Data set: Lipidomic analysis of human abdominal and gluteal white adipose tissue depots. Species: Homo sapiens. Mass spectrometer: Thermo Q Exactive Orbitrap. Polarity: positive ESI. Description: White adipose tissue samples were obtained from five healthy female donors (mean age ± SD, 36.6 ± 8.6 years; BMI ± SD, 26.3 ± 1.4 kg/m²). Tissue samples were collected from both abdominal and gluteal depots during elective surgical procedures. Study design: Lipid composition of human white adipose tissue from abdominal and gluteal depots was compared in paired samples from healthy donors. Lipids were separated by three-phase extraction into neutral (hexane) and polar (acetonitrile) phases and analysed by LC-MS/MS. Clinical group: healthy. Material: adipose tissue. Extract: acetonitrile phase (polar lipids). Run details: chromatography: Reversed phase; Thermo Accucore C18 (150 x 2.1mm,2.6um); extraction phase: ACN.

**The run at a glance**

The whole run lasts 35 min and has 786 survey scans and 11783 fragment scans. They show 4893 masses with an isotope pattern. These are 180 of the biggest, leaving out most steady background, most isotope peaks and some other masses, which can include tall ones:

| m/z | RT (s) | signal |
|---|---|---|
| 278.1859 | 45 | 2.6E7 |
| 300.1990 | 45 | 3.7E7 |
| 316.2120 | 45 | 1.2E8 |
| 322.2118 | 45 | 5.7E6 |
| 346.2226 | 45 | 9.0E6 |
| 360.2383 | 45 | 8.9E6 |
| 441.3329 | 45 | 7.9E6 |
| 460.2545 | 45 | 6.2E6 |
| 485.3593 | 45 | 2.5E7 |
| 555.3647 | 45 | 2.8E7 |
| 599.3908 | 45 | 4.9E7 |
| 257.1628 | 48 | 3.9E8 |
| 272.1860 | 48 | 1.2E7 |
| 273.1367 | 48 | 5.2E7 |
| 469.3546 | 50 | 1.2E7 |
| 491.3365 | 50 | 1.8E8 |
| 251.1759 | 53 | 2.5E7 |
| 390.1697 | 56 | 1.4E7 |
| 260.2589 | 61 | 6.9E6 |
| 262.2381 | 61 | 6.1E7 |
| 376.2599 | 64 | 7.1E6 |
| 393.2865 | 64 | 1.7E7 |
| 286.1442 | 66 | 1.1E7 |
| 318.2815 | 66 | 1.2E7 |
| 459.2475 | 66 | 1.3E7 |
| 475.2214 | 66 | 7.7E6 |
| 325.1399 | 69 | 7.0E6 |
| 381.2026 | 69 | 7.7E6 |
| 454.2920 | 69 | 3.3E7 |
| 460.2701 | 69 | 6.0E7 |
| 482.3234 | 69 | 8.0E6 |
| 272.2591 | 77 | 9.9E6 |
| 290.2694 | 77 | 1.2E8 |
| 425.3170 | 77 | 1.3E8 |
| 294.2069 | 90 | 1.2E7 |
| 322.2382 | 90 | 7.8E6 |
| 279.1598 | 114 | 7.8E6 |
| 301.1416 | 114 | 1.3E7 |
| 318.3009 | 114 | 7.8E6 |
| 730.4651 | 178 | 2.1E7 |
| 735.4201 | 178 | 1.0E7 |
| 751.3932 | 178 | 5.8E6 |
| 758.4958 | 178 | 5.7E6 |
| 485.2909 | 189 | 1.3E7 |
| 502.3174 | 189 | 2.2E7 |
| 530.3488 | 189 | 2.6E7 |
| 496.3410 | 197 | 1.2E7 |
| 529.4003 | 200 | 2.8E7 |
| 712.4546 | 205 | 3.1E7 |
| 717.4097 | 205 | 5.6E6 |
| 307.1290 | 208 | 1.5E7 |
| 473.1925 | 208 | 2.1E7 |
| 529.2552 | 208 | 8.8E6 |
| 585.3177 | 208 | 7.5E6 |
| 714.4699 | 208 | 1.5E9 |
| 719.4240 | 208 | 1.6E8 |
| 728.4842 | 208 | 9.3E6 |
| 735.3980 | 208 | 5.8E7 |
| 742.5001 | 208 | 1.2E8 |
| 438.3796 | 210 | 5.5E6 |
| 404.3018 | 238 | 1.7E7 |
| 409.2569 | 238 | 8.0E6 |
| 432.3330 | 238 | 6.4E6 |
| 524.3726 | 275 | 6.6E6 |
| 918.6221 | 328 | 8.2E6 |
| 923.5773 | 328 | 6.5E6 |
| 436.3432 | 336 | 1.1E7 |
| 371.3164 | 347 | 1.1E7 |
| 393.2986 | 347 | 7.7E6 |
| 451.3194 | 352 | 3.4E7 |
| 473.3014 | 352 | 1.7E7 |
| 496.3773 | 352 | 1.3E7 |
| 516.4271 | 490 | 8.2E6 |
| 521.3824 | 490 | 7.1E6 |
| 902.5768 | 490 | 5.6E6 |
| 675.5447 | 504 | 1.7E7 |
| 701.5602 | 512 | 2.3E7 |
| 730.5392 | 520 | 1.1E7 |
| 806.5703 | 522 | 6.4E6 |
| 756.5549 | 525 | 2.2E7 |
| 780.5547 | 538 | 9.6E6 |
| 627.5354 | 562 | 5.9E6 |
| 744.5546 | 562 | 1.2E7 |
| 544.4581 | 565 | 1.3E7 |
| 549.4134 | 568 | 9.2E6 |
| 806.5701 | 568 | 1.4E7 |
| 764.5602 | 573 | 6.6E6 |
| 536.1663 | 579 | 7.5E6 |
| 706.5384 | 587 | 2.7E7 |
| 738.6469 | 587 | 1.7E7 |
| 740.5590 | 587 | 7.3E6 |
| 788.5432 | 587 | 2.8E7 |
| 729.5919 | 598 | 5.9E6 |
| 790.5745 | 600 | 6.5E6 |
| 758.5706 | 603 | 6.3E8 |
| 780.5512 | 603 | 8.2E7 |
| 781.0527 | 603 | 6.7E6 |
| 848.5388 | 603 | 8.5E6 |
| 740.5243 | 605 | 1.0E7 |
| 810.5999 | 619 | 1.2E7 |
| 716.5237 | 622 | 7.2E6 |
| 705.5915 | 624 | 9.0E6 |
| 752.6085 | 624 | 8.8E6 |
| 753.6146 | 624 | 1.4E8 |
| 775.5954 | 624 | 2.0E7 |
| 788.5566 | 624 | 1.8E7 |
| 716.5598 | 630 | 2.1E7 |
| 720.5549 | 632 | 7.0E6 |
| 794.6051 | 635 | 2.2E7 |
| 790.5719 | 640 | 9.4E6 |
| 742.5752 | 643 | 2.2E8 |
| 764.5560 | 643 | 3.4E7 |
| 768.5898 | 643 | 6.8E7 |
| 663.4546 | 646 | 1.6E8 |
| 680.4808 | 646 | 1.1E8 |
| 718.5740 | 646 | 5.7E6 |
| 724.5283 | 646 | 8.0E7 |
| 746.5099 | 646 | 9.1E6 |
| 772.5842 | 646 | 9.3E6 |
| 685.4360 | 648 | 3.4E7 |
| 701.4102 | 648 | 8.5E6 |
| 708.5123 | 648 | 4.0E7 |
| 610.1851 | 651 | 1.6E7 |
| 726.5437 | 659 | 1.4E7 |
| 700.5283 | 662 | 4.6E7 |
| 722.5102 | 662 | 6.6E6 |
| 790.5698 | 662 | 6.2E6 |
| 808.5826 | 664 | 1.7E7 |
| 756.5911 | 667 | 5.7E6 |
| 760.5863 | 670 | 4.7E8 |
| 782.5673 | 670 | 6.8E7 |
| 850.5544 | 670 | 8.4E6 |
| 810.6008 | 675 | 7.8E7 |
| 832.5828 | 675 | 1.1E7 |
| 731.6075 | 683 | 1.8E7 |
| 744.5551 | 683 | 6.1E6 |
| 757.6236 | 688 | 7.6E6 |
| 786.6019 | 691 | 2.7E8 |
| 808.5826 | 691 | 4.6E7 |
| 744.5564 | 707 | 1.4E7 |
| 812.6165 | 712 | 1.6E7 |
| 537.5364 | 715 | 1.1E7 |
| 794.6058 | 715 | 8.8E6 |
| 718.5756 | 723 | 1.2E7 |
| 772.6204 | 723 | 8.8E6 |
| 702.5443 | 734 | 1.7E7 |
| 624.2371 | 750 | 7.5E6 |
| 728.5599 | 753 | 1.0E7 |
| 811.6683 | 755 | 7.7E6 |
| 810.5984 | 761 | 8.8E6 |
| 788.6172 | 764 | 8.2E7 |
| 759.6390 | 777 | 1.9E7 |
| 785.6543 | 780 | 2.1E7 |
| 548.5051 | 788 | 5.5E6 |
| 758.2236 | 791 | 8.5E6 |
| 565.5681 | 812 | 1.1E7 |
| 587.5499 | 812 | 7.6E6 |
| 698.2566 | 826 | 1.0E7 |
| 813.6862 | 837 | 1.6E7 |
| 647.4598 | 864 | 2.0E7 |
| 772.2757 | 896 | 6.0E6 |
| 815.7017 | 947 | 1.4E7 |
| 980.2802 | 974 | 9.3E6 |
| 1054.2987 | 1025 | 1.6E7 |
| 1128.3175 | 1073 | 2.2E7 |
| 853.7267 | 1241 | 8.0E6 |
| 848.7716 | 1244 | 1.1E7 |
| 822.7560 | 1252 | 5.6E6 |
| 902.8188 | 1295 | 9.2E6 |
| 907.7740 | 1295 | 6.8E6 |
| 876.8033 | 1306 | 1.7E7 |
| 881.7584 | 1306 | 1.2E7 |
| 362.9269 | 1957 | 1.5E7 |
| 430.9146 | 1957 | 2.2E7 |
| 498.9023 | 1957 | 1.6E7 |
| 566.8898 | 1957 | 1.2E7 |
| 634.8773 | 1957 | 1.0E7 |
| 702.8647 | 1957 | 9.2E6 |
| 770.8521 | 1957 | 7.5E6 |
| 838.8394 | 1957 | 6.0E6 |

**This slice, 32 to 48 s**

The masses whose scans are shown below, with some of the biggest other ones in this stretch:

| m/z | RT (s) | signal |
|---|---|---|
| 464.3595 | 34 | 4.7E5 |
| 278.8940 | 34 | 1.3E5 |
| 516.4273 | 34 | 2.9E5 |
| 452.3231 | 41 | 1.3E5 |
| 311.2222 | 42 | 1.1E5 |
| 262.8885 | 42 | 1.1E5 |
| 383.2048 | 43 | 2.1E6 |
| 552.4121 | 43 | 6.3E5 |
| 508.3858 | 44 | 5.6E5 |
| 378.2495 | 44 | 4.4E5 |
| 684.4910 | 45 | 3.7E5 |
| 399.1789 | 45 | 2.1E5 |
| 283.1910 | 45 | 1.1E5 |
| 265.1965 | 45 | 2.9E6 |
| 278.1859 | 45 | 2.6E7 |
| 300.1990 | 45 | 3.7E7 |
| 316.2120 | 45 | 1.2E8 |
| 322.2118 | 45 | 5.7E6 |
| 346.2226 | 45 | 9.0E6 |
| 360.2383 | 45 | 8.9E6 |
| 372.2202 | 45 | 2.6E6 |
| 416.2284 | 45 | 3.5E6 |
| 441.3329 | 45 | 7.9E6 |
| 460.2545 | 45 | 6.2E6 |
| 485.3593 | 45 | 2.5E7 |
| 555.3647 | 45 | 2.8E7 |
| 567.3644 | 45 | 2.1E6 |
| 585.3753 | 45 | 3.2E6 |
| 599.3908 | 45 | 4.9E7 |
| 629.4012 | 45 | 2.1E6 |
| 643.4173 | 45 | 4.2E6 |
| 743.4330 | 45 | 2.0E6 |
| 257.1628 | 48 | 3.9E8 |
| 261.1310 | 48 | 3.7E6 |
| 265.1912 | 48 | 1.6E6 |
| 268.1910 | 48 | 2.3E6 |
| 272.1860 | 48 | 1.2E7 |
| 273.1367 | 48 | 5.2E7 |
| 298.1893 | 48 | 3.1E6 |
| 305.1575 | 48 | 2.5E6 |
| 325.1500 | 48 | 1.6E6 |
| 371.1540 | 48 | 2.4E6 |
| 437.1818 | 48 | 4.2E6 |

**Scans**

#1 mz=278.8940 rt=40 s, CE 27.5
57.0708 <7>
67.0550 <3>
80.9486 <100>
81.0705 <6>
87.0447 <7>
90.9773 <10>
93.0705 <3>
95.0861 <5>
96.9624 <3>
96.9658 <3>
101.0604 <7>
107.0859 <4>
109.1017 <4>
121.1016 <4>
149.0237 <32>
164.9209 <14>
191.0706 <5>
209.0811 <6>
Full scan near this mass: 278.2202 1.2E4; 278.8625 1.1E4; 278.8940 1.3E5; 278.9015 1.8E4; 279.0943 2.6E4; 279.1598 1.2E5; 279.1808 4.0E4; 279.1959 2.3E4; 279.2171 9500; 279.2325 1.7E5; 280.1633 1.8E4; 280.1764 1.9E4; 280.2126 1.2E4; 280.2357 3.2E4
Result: No confident formula. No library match. The spectrum may be mixed.

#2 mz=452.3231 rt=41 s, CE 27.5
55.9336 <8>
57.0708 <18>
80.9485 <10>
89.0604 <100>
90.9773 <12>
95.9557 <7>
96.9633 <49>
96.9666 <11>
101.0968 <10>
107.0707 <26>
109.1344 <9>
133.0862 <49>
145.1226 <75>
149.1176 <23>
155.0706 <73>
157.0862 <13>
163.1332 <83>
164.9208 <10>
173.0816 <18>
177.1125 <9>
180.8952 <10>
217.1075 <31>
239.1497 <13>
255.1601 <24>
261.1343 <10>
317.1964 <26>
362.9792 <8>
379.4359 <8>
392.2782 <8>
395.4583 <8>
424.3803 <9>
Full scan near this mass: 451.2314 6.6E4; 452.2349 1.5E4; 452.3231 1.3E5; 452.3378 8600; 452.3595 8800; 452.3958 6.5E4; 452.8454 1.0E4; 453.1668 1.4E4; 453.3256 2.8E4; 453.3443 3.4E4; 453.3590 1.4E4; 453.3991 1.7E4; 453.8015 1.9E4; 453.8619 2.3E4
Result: Likely Bis[2-(2-butoxyethoxy)ethyl] hexandioate, CCCCOCCOCCOC(=O)CCCCC(=O)OCCOCCOCCCC (C22H42O8, [M+NH4]+).
Peak formulas, by exact mass: 57.0708: C4H9+ | 89.0604: C4H9O2+ | 101.0968: C6H13O+ | 107.0707: C4H11O3+ | 133.0862: C6H13O3+ | 145.1226: C8H17O2+ | 149.1176: C7H17O3+ | 155.0706: C8H11O3+ | 157.0862: C8H13O3+ | 163.1332: C8H19O3+ | 173.0816: C8H13O4+ | 177.1125: C8H17O4+ | 217.1075: C10H17O5+ | 239.1497: C10H23O6+
Candidates for C22H42O8 [M+NH4]+, with the chance of each: Bis[2-(2-butoxyethoxy)ethyl] hexandioate, CCCCOCCOCCOC(=O)CCCCC(=O)OCCOCCOCCCC 0.70 | something else 0.30

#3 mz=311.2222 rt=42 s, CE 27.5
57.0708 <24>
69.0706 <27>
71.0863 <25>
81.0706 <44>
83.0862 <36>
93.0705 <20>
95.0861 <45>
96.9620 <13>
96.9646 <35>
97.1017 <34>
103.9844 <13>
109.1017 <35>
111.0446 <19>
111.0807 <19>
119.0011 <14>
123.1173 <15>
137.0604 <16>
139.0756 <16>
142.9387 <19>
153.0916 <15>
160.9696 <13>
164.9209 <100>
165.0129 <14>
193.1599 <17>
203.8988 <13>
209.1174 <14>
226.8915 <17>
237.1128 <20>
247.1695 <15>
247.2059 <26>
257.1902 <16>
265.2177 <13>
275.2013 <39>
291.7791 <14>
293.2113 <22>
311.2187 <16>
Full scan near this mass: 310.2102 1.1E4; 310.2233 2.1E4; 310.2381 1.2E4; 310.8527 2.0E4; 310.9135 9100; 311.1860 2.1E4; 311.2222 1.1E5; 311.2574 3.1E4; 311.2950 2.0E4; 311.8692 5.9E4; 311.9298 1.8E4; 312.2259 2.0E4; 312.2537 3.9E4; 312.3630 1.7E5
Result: Ion formula C18H31O4+; adduct and structure open. The spectrum may be mixed.
Peak formulas, by exact mass: 57.0708: C4H9+ | 69.0706: C5H9+ | 71.0863: C5H11+ | 81.0706: C6H9+ | 83.0862: C6H11+ | 93.0705: C7H9+ | 95.0861: C7H11+ | 97.1017: C7H13+ | 109.1017: C8H13+ | 111.0446: C6H7O2+ | 111.0807: C7H11O+ | 123.1173: C9H15+ | 137.0604: C8H9O2+ | 139.0756: C8H11O2+ | 153.0916: C9H13O2+ | 193.1599: C13H21O+ | 209.1174: C12H17O3+ | 247.1695: C16H23O2+ | 247.2059: C17H27O+ | 257.1902: C18H25O+ | 265.2177: C17H29O2+ | 275.2013: C18H27O2+

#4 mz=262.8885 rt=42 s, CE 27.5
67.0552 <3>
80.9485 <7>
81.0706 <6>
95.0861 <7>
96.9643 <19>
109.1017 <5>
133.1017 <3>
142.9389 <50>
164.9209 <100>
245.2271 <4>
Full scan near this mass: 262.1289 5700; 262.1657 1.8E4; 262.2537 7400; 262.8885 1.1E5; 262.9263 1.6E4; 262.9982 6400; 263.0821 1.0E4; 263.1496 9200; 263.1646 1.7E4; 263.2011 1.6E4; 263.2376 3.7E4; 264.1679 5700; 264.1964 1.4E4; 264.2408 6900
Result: Reads as inorganic or metal-containing ion. The spectrum may be mixed.

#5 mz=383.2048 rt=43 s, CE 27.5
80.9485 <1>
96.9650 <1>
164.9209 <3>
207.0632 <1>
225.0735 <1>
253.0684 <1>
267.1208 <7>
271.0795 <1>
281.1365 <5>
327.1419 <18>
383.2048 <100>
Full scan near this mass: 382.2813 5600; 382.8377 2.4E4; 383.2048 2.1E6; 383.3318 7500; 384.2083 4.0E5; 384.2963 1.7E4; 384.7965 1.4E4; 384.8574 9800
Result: Likely Tributyl citrate, CCCCOC(=O)CC(O)(CC(=O)OCCCC)C(=O)OCCCC (C18H32O7, [M+Na]+). Class: Carboxylic acids and derivatives.
Peak formulas, by exact mass: 207.0632: C9H12NaO4+ | 267.1208: C12H20NaO5+ | 281.1365: C13H22NaO5+ | 327.1419: C14H24NaO7+ | 383.2048: precursor
Candidates for C18H32O7 [M+Na]+, with the chance of each: Tributyl citrate, CCCCOC(=O)CC(O)(CC(=O)OCCCC)C(=O)OCCCC 0.88 | tris(2-methylpropyl) 2-hydroxypropane-1,2,3-tricarboxylate, CC(C)COC(=O)CC(O)(CC(=O)OCC(C)C)C(=O)OCC(C)C 0.06 | something else 0.06

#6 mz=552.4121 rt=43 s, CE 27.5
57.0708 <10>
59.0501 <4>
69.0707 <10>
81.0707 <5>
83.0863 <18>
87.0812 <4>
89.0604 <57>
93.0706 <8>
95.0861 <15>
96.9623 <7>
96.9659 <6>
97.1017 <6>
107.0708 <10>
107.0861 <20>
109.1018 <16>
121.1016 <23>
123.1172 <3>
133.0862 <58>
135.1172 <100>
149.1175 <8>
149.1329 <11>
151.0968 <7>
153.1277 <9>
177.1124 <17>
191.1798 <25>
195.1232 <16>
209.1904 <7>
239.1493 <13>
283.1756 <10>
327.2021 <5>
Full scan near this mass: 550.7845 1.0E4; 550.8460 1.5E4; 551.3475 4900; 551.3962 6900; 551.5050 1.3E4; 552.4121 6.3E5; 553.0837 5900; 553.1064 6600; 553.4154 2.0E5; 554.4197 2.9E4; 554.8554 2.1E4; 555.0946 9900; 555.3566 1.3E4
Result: Ion formula probably C28H58NO9+.
Peak formulas, by exact mass: 57.0708: C4H9+ | 69.0707: C5H9+ | 81.0707: C6H9+ | 83.0863: C6H11+ | 89.0604: C4H9O2+ | 93.0706: C7H9+ | 95.0861: C7H11+ | 97.1017: C7H13+ | 107.0708: C4H11O3+ | 107.0861: C8H11+ | 109.1018: C8H13+ | 121.1016: C9H13+ | 133.0862: C6H13O3+ | 135.1172: C10H15+ | 149.1175: C7H17O3+ | 149.1329: C11H17+ | 151.0968: C6H15O4+ | 153.1277: C10H17O+ | 177.1124: C8H17O4+ | 191.1798: C14H23+ | 195.1232: C8H19O5+ | 209.1904: C14H25O+ | 239.1493: C10H23O6+ | 283.1756: C12H27O7+ | 327.2021: C14H31O8+

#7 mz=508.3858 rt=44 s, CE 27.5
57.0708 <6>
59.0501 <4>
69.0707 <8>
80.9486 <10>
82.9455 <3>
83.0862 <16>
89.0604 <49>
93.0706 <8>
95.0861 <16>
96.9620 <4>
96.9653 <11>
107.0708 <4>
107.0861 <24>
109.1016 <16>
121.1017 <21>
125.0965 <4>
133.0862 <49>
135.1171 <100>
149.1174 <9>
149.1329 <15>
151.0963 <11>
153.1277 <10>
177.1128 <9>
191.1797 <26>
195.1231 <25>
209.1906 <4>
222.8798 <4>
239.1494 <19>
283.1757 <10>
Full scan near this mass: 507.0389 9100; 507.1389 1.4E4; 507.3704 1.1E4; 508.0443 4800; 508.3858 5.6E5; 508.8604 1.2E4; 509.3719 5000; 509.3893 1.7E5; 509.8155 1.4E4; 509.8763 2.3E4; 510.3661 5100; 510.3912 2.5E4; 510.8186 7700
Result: C26H54NO8+; most likely C26H50O8 as [M+NH4]+. No structure assigned.
Peak formulas, by exact mass: 57.0708: C4H9+ | 59.0501: C3H7O+ | 69.0707: C5H9+ | 83.0862: C6H11+ | 89.0604: C4H9O2+ | 93.0706: C7H9+ | 95.0861: C7H11+ | 107.0708: C4H11O3+ | 107.0861: C8H11+ | 109.1016: C8H13+ | 121.1017: C9H13+ | 133.0862: C6H13O3+ | 135.1171: C10H15+ | 149.1174: C7H17O3+ | 149.1329: C11H17+ | 151.0963: C6H15O4+ | 153.1277: C10H17O+ | 177.1128: C8H17O4+ | 191.1797: C14H23+ | 195.1231: C8H19O5+ | 209.1906: C14H25O+ | 239.1494: C10H23O6+ | 283.1757: C12H27O7+

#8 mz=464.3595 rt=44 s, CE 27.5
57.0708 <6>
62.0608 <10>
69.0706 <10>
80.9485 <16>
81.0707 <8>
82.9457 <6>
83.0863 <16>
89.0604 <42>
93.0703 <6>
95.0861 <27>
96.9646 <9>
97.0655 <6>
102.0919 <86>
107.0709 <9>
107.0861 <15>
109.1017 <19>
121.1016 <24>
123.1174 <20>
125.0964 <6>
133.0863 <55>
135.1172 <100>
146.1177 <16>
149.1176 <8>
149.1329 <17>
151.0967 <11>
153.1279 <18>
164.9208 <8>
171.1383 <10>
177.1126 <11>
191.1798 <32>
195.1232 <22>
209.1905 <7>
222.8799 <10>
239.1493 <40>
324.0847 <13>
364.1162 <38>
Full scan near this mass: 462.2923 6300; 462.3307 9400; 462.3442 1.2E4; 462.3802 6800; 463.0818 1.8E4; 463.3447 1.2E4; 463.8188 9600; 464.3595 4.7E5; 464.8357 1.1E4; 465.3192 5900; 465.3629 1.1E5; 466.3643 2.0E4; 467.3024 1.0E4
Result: Ion formula probably C24H50NO7+. This spectrum alone may not be enough to confirm it.
Peak formulas, by exact mass: 57.0708: C4H9+ | 69.0706: C5H9+ | 81.0707: C6H9+ | 83.0863: C6H11+ | 93.0703: C7H9+ | 95.0861: C7H11+ | 97.0655: C6H9O+ | 107.0709: C4H11O3+ | 107.0861: C8H11+ | 109.1017: C8H13+ | 121.1016: C9H13+ | 123.1174: C9H15+ | 125.0964: C8H13O+ | 135.1172: C10H15+ | 149.1176: C7H17O3+ | 149.1329: C11H17+ | 151.0967: C6H15O4+ | 153.1279: C10H17O+ | 171.1383: C10H19O2+ | 191.1798: C14H23+ | 195.1232: C8H19O5+ | 209.1905: C14H25O+ | 239.1493: C10H23O6+

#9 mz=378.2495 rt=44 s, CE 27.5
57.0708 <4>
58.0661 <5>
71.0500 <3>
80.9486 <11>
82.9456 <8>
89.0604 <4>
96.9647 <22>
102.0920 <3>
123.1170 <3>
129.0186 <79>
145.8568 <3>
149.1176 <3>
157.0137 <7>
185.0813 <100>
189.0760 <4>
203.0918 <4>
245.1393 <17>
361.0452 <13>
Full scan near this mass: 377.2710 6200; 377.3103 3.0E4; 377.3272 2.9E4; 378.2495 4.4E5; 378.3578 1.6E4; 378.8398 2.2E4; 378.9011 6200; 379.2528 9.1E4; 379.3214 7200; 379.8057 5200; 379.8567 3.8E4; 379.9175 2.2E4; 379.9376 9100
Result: Likely Tributyl citrate, CCCCOC(=O)CC(O)(CC(=O)OCCCC)C(=O)OCCCC (C18H32O7, [M+NH4]+). Class: Carboxylic acids and derivatives.
Peak formulas, by exact mass: 57.0708: C4H9+ | 129.0186: C5H5O4+ | 157.0137: C6H5O5+ | 185.0813: C9H13O4+ | 203.0918: C9H15O5+ | 245.1393: C12H21O5+
Candidates for C18H32O7 [M+NH4]+, with the chance of each: Tributyl citrate, CCCCOC(=O)CC(O)(CC(=O)OCCCC)C(=O)OCCCC 0.70 | tris(2-methylpropyl) 2-hydroxypropane-1,2,3-tricarboxylate, CC(C)COC(=O)CC(O)(CC(=O)OCC(C)C)C(=O)OCC(C)C 0.05 | dibutyl 2-(1-butylperoxyethenyl)-2-hydroxybutanedioate, C=C(OOCCCC)C(O)(CC(=O)OCCCC)C(=O)OCCCC 0.03 | something else 0.22

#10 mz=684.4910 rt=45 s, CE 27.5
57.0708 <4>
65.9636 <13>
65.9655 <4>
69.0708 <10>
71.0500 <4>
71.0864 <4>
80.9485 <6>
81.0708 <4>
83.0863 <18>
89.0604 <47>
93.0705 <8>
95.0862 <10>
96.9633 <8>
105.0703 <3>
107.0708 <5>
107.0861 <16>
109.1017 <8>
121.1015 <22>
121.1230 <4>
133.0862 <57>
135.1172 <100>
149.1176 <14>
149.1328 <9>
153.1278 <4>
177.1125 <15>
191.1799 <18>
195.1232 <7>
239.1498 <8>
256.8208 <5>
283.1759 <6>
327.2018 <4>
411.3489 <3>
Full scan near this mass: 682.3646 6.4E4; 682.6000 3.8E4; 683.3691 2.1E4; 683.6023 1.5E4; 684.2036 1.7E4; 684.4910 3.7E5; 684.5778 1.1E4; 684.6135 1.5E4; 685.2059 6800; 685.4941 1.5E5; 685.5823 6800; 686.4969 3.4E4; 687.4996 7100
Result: Ion formula probably C34H70NO12+.
Peak formulas, by exact mass: 57.0708: C4H9+ | 69.0708: C5H9+ | 71.0500: C4H7O+ | 83.0863: C6H11+ | 89.0604: C4H9O2+ | 93.0705: C7H9+ | 95.0862: C7H11+ | 107.0708: C4H11O3+ | 107.0861: C8H11+ | 109.1017: C8H13+ | 121.1015: C9H13+ | 133.0862: C6H13O3+ | 135.1172: C10H15+ | 149.1176: C7H17O3+ | 149.1328: C11H17+ | 177.1125: C8H17O4+ | 191.1799: C14H23+ | 195.1232: C8H19O5+ | 239.1498: C10H23O6+ | 283.1759: C12H27O7+
Candidates for C34H66O12 [M+NH4]+, with the chance of each: CC(C)CC(C)(C#CC(C)(CC(C)C)OCCOCCOCCOCCOCCO)OCCOCCOCCOCCOCCO 0.35 | something else 0.65

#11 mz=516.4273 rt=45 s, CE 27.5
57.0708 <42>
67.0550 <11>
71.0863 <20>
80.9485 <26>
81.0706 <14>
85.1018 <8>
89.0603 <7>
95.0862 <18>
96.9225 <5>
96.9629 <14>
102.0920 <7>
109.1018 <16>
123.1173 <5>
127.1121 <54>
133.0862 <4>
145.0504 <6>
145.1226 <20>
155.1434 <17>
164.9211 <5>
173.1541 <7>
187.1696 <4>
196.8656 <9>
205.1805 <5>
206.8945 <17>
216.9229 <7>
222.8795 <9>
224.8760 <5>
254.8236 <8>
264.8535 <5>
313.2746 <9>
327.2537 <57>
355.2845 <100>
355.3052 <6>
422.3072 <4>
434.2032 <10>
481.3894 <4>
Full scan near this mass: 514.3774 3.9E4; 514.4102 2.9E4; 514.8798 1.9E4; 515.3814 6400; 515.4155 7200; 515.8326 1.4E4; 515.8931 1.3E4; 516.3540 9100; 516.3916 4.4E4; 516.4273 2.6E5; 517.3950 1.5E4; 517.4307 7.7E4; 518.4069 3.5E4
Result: Ion formula C29H58NO6+; adduct and structure open. Class: Glycerolipids.
Peak formulas, by exact mass: 57.0708: C4H9+ | 67.0550: C5H7+ | 71.0863: C5H11+ | 81.0706: C6H9+ | 85.1018: C6H13+ | 95.0862: C7H11+ | 109.1018: C8H13+ | 123.1173: C9H15+ | 127.1121: C8H15O+ | 145.0504: C6H9O4+ | 145.1226: C8H17O2+ | 155.1434: C10H19O+ | 173.1541: C10H21O2+ | 187.1696: C11H23O2+ | 205.1805: C11H25O3+ | 313.2746: C19H37O3+ | 327.2537: C19H35O4+ | 481.3894: C29H53O5+

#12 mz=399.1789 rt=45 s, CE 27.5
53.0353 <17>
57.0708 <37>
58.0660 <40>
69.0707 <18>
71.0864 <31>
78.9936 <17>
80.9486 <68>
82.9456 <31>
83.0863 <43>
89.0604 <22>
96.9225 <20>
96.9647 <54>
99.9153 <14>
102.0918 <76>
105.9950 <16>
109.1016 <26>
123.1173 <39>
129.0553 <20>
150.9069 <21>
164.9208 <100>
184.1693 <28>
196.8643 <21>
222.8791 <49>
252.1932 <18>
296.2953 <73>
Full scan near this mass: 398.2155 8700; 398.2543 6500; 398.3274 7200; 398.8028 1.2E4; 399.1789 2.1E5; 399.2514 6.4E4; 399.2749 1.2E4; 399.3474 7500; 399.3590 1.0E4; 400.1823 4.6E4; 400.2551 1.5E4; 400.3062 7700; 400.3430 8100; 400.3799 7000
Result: Ion formula C18H32KO7+; adduct and structure open. Another ion of the same compound would help confirm this. Much of the strong signal is not assigned to this ion.

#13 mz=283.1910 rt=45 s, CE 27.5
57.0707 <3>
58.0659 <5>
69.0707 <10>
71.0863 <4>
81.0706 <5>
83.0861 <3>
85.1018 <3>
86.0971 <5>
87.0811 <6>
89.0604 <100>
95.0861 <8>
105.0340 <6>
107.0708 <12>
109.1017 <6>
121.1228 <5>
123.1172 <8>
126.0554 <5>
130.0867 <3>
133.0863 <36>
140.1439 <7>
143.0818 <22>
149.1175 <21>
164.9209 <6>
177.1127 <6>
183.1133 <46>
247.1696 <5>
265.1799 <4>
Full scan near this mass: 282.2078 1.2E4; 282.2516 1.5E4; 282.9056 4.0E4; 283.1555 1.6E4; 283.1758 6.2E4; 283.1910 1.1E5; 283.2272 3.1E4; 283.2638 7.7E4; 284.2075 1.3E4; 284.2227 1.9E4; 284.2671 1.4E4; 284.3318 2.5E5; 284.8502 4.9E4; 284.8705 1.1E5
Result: Ion formula probably C16H27O4+. The spectrum may be mixed.
Peak formulas, by exact mass: 69.0707: C5H9+ | 71.0863: C5H11+ | 81.0706: C6H9+ | 87.0811: C5H11O+ | 95.0861: C7H11+ | 105.0340: C7H5O+ | 107.0708: C4H11O3+ | 109.1017: C8H13+ | 123.1172: C9H15+ | 149.1175: C7H17O3+ | 247.1696: C16H23O2+

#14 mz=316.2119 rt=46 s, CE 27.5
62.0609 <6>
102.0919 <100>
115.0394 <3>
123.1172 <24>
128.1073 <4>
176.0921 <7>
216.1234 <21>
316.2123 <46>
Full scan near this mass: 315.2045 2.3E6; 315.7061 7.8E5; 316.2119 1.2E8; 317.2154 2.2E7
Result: C16H30NO5+; most likely C16H29NO5 as [M+H]+. No structure assigned. Class: Fatty Acyls.
Peak formulas, by exact mass: 62.0609: C2H8NO+ | 102.0919: C5H12NO+ | 123.1172: C9H15+ | 176.0921: C7H14NO4+ | 216.1234: C10H18NO4+ | 316.2123: precursor
Candidates for C16H29NO5 [M+H]+, with the chance of each: COC(=O)CCC(=O)OCCN1C(C)(C)CC(O)CC1(C)C 0.11 | CC1(C)CC(OC(=O)CCCC(=O)O)CC(C)(C)N1CCO (in silico) 0.03 | COC(=O)CCC(=O)OC1CC(C)(C)N(CCO)C(C)(C)C1 (in silico) 0.03 | something else 0.83

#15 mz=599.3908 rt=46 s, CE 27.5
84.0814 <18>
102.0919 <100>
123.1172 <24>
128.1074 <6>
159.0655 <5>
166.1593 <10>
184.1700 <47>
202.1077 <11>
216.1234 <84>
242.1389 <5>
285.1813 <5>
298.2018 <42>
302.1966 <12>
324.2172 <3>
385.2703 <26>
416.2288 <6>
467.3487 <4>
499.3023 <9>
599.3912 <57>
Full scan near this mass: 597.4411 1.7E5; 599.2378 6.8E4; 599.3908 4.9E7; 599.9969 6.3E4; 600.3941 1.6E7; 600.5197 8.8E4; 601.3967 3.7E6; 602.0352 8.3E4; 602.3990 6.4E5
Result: Candidate ion formulas, none certain: C31H55N2O9+ 0.69. Under C31H55N2O9+: assigned product ions: 499.3023 C25H43N2O8+, 416.2288 C20H34NO8+, 385.2703 C20H37N2O5+, 302.1966 C15H28NO5+, 298.2018 C16H28NO4+, 285.1813 C14H25N2O4+, 242.1389 C12H20NO4+, 216.1234 C10H18NO4+, 202.1077 C9H16NO4+, 184.1700 C11H22NO+, 166.1593 C11H20N+, 159.0655 C7H11O4+, 128.1074 C7H14NO+, 123.1172 C9H15+, 102.0919 C5H12NO+, 84.0814 C5H10N+. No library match.

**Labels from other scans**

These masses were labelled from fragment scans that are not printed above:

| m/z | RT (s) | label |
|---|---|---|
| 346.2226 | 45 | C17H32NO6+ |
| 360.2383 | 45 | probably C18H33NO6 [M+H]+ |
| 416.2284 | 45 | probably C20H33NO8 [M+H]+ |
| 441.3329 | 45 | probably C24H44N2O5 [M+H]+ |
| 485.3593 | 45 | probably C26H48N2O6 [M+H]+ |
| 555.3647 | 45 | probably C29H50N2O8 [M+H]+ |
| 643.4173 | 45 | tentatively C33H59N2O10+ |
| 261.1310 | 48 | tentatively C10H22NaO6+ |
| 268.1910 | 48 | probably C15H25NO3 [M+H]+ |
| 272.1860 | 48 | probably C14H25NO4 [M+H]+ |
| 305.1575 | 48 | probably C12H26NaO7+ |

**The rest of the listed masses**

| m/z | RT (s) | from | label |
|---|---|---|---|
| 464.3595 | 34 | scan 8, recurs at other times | tentatively C24H50NO7+ (perhaps background, or a peak's tail) |
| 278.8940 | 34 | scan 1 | unknown |
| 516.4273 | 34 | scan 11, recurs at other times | C29H58NO6+ (perhaps background, or a peak's tail) |
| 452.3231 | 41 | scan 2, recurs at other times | likely Bis[2-(2-butoxyethoxy)ethyl] hexandioate, C22H42O8 [M+NH4]+, usually a lab contaminant (perhaps background, or a peak's tail) |
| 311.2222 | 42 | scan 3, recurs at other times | C18H31O4+ (the spectrum may be mixed) (perhaps background, or a peak's tail) |
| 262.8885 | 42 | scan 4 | probably an inorganic or metal-containing ion |
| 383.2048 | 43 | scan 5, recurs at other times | likely Tributyl citrate, C18H32O7 [M+Na]+, usually a lab contaminant (perhaps background, or a peak's tail) |
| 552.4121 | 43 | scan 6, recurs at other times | tentatively C28H58NO9+ (perhaps background, or a peak's tail) |
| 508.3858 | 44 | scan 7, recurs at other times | probably C26H50O8 [M+NH4]+ (perhaps background, or a peak's tail) |
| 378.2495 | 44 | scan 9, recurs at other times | likely Tributyl citrate, C18H32O7 [M+NH4]+, usually a lab contaminant (perhaps background, or a peak's tail) |
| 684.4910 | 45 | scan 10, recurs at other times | tentatively C34H70NO12+ (perhaps background, or a peak's tail) |
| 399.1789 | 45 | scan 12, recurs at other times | probably C18H32KO7+ (the spectrum may be mixed) (perhaps background, or a peak's tail) |
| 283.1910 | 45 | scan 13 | tentatively C16H27O4+ (the spectrum may be mixed) |
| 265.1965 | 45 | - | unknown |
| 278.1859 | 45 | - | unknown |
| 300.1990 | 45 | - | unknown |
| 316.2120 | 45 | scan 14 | probably C16H29NO5 [M+H]+ |
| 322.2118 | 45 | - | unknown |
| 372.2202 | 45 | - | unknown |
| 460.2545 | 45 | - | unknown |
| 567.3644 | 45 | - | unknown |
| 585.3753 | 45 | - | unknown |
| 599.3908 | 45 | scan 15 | unknown |
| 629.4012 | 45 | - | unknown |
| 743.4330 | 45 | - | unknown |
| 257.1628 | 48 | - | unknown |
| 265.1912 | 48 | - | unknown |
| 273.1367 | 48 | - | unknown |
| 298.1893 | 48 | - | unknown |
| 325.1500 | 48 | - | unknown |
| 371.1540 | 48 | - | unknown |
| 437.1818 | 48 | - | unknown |